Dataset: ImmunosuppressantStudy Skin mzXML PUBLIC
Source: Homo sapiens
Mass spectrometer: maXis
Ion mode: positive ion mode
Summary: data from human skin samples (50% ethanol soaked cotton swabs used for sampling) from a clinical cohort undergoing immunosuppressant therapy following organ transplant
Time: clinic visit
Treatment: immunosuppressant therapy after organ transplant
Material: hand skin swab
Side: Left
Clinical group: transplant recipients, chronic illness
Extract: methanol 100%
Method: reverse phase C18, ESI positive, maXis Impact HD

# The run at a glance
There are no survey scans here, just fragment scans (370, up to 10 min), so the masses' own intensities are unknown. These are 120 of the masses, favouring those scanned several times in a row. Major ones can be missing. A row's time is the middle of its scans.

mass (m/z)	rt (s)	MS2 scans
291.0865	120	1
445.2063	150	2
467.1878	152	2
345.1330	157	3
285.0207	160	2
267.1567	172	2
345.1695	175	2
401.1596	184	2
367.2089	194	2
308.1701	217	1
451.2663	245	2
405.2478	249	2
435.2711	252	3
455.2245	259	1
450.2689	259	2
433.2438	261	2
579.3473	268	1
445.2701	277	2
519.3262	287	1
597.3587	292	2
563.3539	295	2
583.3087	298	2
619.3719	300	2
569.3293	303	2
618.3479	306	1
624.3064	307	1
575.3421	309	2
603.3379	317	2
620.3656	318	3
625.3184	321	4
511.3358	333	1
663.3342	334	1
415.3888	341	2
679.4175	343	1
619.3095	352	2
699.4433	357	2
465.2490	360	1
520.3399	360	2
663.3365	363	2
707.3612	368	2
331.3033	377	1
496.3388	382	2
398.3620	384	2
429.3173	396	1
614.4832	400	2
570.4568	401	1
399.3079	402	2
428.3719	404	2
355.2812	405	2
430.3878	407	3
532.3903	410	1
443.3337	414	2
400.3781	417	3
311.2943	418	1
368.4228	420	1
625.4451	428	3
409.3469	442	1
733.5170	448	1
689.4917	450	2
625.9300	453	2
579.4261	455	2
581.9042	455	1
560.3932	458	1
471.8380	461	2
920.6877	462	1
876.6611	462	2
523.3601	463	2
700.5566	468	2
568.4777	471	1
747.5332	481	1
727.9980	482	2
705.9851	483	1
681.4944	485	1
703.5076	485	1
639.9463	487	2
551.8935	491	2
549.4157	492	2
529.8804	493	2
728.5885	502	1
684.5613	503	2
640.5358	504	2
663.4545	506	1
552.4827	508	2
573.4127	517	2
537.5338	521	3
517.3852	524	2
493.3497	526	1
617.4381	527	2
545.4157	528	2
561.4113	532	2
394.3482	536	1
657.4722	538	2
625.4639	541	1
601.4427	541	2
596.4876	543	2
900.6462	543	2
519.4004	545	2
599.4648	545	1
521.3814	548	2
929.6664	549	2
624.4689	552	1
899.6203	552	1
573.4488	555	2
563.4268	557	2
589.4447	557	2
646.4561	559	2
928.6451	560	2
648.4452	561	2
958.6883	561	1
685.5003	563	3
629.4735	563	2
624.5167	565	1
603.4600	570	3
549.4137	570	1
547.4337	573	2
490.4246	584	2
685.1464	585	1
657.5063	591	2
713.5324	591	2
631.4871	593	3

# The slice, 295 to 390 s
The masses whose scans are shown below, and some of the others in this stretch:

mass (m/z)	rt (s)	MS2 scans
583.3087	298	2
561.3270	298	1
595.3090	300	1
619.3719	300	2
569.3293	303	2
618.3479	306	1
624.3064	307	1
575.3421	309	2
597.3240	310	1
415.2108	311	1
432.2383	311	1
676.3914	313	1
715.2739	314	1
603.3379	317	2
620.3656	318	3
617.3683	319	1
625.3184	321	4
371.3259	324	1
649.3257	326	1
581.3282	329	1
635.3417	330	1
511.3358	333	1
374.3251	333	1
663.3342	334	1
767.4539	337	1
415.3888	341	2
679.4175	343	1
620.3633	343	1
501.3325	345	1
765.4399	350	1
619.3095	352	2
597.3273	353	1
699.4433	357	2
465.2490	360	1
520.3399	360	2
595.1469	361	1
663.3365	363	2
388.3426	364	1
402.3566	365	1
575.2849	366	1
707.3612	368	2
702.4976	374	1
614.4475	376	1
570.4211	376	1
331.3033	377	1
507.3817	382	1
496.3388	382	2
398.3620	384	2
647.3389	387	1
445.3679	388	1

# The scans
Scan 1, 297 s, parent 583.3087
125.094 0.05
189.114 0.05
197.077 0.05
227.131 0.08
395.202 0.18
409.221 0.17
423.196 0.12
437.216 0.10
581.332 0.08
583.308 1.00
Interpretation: Ion formula probably C28H48NaO11+.
Fragment ions:
  125.094 C6H14NaO+
  197.077 C8H14NaO4+
  395.202 C19H32NaO7+
  437.216 C21H34NaO8+
  583.308 C28H48NaO11+ (precursor)

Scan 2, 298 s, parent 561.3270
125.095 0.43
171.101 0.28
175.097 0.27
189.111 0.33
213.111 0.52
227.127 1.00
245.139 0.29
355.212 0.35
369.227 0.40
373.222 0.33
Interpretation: Ion formula probably C28H49O11+.
Fragment ions:
  171.101 C9H15O3+
  175.097 C8H15O4+
  213.111 C11H17O4+
  227.127 C12H19O4+
  245.139 C12H21O5+
  355.212 C19H31O6+
  369.227 C20H33O6+
  373.222 C19H33O7+

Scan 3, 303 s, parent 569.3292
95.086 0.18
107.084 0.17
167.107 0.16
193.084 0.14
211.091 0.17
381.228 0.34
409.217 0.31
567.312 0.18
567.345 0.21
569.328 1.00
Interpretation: Ion formula probably C28H50NaO10+. This ion alone may not settle the call.

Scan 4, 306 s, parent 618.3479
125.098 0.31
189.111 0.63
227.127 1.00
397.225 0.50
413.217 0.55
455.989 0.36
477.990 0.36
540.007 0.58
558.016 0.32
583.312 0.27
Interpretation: Ion C30H52NO12+, likely [M+NH4]+ of C30H48O12; structure open.

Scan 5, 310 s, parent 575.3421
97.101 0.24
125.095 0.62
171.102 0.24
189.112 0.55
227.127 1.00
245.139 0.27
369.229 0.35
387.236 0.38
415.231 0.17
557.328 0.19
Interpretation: Ion formula probably C29H51O11+.
Fragment ions:
  97.101 C7H13+
  171.102 C9H15O3+
  189.112 C9H17O4+
  227.127 C12H19O4+
  245.139 C12H21O5+
  369.229 C20H33O6+
  387.236 C20H35O7+
  415.231 C21H35O8+

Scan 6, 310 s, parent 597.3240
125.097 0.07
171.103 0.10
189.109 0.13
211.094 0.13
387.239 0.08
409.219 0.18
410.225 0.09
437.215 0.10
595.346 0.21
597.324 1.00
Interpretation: Composition C29H50NaO11+; not identified further. A better scan would help confirm this.

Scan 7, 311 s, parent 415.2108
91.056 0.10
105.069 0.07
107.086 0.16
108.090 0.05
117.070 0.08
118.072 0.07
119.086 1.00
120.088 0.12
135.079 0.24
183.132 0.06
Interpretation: Ion C22H32NaO6+, likely [M+Na]+ of C22H32O6; structure open. (p = 0.80). Likely class: Prenol lipids.
Candidates for C22H32O6 [M+Na]+, with the chance of each:
  CC(=O)OCC(=CC(=O)O)CCC1C(C=O)=CC(O)C2C(C)(C)CCCC12C (0.45)
  other (0.55)
Fragment ions:
  107.086 C8H11+
  117.070 C9H9+
  119.086 C9H11+
  135.079 C7H12NaO+

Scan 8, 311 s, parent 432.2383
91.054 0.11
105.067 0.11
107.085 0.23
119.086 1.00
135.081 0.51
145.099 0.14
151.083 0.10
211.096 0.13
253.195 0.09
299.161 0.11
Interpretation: Ion formula probably C24H34NO6+. (p = 0.83).
Fragment ions:
  91.054 C7H7+
  107.085 C8H11+
  119.086 C9H11+
  135.081 C9H11O+
  211.096 C11H15O4+
  253.195 C19H25+

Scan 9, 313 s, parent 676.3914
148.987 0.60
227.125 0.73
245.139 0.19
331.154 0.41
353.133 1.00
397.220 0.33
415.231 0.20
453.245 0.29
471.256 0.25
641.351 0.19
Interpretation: No annotation.

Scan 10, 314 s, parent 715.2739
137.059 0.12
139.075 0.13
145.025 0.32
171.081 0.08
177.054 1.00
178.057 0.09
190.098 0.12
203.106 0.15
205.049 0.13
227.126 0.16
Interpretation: [M+H]+ of C40H42O12; best candidate, uncertain: COc1cc(C=CC(=O)OCC(Cc2ccc(O)c(OC)c2)C(COC(=O)C=Cc2ccc(O)c(OC)c2)Cc2ccc(O)c(OC)c2)ccc1O. A better scan would help confirm this. (p = 0.68).
Candidates for C40H42O12 [M+H]+, with the chance of each:
  COc1cc(C=CC(=O)OCC(Cc2ccc(O)c(OC)c2)C(COC(=O)C=Cc2ccc(O)c(OC)c2)Cc2ccc(O)c(OC)c2)ccc1O (0.68)
  COc1ccc(C=CC(=O)OCC(Cc2ccc(O)c(OC)c2)C(COC(=O)C=Cc2ccc(O)c(OC)c2)Cc2ccc(O)c(OC)c2)cc1O (0.04)
  other (0.28)
Fragment ions:
  139.075 C8H11O2+
  171.081 C12H11O+
  177.054 C10H9O3+
  203.106 C13H15O2+
  205.049 C11H9O4+

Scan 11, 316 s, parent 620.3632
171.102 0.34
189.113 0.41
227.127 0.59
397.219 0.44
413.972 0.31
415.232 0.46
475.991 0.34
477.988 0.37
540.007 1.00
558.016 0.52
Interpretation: Composition C30H54NO12+; not identified further. Much of the strong signal is not assigned to this ion.

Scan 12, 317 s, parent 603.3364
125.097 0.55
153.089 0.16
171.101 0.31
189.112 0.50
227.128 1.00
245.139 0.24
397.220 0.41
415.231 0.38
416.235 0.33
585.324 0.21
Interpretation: Ion formula probably C30H51O12+. A better scan would help confirm this. (p = 0.86).
Fragment ions:
  125.097 C8H13O+
  171.101 C9H15O3+
  189.112 C9H17O4+
  227.128 C12H19O4+
  245.139 C12H21O5+
  397.220 C21H33O7+
  415.231 C21H35O8+
  585.324 C30H49O11+ (H2O lost)

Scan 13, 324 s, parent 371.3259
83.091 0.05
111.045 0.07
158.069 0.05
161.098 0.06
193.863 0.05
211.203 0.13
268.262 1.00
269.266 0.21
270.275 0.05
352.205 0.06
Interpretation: Composition C21H43N2O3+; not identified further. A better scan would help confirm this. (p = 0.92).
Fragment ions:
  268.262 C17H34NO+

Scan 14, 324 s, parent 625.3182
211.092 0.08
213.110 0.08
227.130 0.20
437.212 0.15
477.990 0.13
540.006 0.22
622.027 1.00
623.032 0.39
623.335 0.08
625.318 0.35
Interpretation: Ion formula probably C30H50NaO12+. This ion alone may not settle the call. Much of the strong signal is not assigned to this ion.

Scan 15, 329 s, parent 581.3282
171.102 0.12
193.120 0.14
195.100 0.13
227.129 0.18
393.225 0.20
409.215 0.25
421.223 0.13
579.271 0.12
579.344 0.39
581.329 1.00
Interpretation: Unknown.

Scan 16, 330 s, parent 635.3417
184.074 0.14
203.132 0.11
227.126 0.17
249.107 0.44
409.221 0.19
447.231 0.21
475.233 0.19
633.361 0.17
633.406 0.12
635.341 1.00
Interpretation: No annotation.

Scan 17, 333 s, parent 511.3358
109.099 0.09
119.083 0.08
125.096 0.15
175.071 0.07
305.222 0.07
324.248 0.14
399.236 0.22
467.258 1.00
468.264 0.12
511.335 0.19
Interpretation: Not annotated.

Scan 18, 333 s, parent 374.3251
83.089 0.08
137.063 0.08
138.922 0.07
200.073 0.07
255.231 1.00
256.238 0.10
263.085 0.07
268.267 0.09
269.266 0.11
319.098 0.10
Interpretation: Ion formula probably C21H44NO4+. A better scan would help confirm this. (p = 0.78).
Fragment ions:
  255.231 C16H31O2+

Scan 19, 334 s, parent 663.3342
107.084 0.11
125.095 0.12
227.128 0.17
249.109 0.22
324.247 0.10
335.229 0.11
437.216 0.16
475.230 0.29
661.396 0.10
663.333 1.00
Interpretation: Ion formula probably C33H52NaO12+. This ion alone may not settle the call. (p = 0.74).
Fragment ions:
  125.095 C6H14NaO+
  227.128 C12H19O4+
  249.109 C12H18NaO4+
  324.247 C23H32O+•
  475.230 C24H36NaO8+
  663.333 C33H52NaO12+ (precursor)

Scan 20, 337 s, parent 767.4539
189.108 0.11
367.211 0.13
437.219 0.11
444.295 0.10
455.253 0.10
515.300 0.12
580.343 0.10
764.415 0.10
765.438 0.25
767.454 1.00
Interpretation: Ion formula probably C39H68NaO13+. This ion alone may not settle the call.

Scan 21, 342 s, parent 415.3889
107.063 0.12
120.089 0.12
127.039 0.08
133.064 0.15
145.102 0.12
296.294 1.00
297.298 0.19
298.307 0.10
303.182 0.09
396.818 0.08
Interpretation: [M]+ of C24H51N2O3; a weak lead is CCCCCCCCCCCCCCCC(=O)NCCC[N+](C)(C)CC(O)CO or something close to it. (p = 0.61). Likely class: Fatty Acyls. A better scan would help confirm this.
Fragment ions:
  127.039 C6H7O3+
  133.064 C9H9O+
  145.102 C11H13+
  296.294 C19H38NO+

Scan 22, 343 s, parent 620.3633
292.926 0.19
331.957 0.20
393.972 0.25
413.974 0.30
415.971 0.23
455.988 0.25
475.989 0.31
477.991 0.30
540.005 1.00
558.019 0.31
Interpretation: Composition C30H54NO12+; not identified further. A better scan would help confirm this. Much of the strong signal is not assigned to this ion.

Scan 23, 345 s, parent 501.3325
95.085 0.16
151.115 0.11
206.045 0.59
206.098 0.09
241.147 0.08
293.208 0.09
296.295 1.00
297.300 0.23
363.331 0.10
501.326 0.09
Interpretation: No annotation.

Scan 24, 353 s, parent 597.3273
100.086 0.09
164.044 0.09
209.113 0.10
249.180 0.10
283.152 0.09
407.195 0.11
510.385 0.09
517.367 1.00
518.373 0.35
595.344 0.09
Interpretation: Ion formula probably C26H54NaO11S+. A better scan would help confirm this.

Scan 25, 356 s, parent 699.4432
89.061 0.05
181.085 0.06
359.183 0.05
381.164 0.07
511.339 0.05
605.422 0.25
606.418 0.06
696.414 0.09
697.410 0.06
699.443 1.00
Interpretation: No annotation.

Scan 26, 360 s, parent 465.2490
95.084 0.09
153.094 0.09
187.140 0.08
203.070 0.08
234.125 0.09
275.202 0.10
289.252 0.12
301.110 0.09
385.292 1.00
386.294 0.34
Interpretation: Ion C20H42NaO8S+, likely [M+Na]+ of C20H42O8S; structure open. A better scan would help confirm this. (p = 0.72).
Candidates for C20H42O8S [M+Na]+, with the chance of each:
  CCCCCCCCCCCCOCCOCCOCCOCCOS(=O)(=O)O (0.17)
  other (0.83)
Fragment ions:
  275.202 C18H27O2+
  385.292 C20H42NaO5+ (SO3 lost)

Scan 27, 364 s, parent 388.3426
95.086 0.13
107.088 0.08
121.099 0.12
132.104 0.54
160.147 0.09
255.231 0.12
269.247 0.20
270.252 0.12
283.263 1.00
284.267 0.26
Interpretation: Ion formula probably C22H46NO4+. (p = 0.65).
Fragment ions:
  95.086 C7H11+
  255.231 C16H31O2+
  269.247 C17H33O2+
  283.263 C18H35O2+

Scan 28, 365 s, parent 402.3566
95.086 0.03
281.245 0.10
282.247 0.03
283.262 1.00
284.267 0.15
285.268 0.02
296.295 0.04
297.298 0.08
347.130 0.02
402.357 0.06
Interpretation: [M]+ of C23H48NO4; a weak lead is 2-hexadecanoyloxyethyl-bis(2-hydroxyethyl)-methylazanium, CCCCCCCCCCCCCCCC(=O)OCC[N+](C)(CCO)CCO or something close to it. A better scan would help confirm this. (p = 0.64).
Fragment ions:
  283.262 C18H35O2+
  296.295 C19H38NO+
  402.357 C23H48NO4+ (precursor)

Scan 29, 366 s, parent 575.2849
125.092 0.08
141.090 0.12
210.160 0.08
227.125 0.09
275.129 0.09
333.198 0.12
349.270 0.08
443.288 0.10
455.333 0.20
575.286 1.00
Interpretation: Ion formula probably C29H44NaO10+. A better scan would help confirm this.

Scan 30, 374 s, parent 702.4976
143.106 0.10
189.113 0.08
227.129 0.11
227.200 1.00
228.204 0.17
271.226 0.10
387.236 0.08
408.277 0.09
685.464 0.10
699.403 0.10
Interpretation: [M+NH4]+ of C34H68O13; a weak lead is CCCCCCCCCCCC(=O)OCCOCCOCCOCCOCCOCCOCCOCCOCCOCCOCCO or something close to it. (p = 0.68). Likely class: Fatty Acyls. A better scan would help confirm this.
Fragment ions:
  143.106 C8H15O2+
  189.113 C9H17O4+
  227.129 C12H19O4+
  227.200 C14H27O2+
  271.226 C16H31O3+

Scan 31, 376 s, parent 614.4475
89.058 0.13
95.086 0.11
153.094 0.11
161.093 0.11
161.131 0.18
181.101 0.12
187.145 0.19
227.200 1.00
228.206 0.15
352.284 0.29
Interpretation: [M+NH4]+ of C30H60O11; a weak lead is CCCCCCCCCCCC(=O)OCCOCCOCCOCCOCCOCCOCCOCCOCCO or something close to it. A better scan would help confirm this. (p = 0.65).
Fragment ions:
  95.086 C7H11+
  181.101 C14H13+
  227.200 C14H27O2+

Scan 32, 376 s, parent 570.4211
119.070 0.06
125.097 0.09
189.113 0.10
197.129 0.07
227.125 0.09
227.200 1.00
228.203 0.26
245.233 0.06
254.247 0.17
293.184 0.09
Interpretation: Ion C28H60NO10+, likely [M+NH4]+ of C28H56O10; structure open. (p = 0.74).
Candidates for C28H56O10 [M+NH4]+, with the chance of each:
  CCCCCCCCCCCC(=O)OCCOCCOCCOCCOCCOCCOCCOCCO (0.43)
  other (0.57)
Fragment ions:
  119.070 C5H11O3+
  125.097 C8H13O+
  189.113 C9H17O4+
  227.200 C14H27O2+
  254.247 C16H32NO+

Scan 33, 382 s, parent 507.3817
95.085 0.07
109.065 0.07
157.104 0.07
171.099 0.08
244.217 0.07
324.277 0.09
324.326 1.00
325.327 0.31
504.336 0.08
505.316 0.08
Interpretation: [M+H]+ of C26H54N2O5S; a weak lead is CCCCCCCCCCCCCCCCCC(=O)NCCC[N+](C)(C)CC(O)CS(=O)(=O)[O-] or something close to it. (p = 0.69). Likely class: Fatty Acyls.
Fragment ions:
  95.085 C7H11+
  109.065 C7H9O+
  157.104 C9H17S+
  324.326 C21H42NO+

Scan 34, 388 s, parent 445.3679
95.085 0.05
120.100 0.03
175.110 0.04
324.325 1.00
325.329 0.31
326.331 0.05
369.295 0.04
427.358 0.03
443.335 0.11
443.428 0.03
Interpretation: Ion formula probably C29H49O3+. A better scan would help confirm this. Much of the strong signal is not assigned to this ion.

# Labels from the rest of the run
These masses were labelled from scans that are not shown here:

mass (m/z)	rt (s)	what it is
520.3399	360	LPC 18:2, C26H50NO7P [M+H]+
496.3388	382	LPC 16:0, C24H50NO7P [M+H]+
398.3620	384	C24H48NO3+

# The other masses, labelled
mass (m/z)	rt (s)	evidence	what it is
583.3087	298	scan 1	tentatively C28H48NaO11+
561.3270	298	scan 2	tentatively C28H49O11+
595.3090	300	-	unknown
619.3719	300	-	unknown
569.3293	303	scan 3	tentatively C28H50NaO10+
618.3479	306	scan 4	probably C30H48O12 [M+NH4]+
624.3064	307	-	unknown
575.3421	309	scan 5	tentatively C29H51O11+
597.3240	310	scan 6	probably C29H50NaO11+
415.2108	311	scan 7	probably C22H32O6 [M+Na]+
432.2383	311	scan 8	tentatively C24H34NO6+
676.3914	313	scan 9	unknown
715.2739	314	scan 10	tentatively COc1cc(C=CC(=O)OCC(Cc2ccc(O)c(OC)c2)C(COC(=O)C=Cc2ccc(O)c(OC)c2)Cc2ccc(O)c(OC)c2)ccc1O, C40H42O12 [M+H]+
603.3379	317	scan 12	tentatively C30H51O12+
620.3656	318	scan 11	probably C30H54NO12+ (the spectrum may be mixed)
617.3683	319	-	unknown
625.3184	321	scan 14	tentatively C30H50NaO12+ (the spectrum may be mixed)
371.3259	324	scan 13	probably C21H43N2O3+
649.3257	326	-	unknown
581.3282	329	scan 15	unknown
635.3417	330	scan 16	unknown
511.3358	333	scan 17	unknown
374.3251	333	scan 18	tentatively C21H44NO4+
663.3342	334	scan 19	tentatively C33H52NaO12+
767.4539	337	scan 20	tentatively C39H68NaO13+
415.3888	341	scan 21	tentatively CCCCCCCCCCCCCCCC(=O)NCCC[N+](C)(C)CC(O)CO or an isomer, C24H51N2O3 [M]+, usually a lab contaminant
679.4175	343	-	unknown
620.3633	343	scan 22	probably C30H54NO12+ (the spectrum may be mixed)
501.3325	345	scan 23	unknown
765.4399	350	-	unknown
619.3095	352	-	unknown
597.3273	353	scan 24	tentatively C26H54NaO11S+
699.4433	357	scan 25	unknown
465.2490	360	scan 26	probably C20H42O8S [M+Na]+
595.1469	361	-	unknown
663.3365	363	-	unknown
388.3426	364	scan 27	tentatively C22H46NO4+
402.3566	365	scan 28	tentatively 2-hexadecanoyloxyethyl-bis(2-hydroxyethyl)-methylazanium or an isomer, C23H48NO4 [M]+, usually a lab contaminant
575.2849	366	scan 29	tentatively C29H44NaO10+
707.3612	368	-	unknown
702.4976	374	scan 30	tentatively CCCCCCCCCCCC(=O)OCCOCCOCCOCCOCCOCCOCCOCCOCCOCCOCCO or an isomer, C34H68O13 [M+NH4]+, usually a lab contaminant
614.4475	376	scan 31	tentatively CCCCCCCCCCCC(=O)OCCOCCOCCOCCOCCOCCOCCOCCOCCO or an isomer, C30H60O11 [M+NH4]+, usually a lab contaminant
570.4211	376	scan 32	probably C28H56O10 [M+NH4]+
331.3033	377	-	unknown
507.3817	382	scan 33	tentatively CCCCCCCCCCCCCCCCCC(=O)NCCC[N+](C)(C)CC(O)CS(=O)(=O)[O-] or an isomer, C26H54N2O5S [M+H]+, usually a lab contaminant
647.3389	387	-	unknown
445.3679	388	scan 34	tentatively C29H49O3+ (the spectrum may be mixed)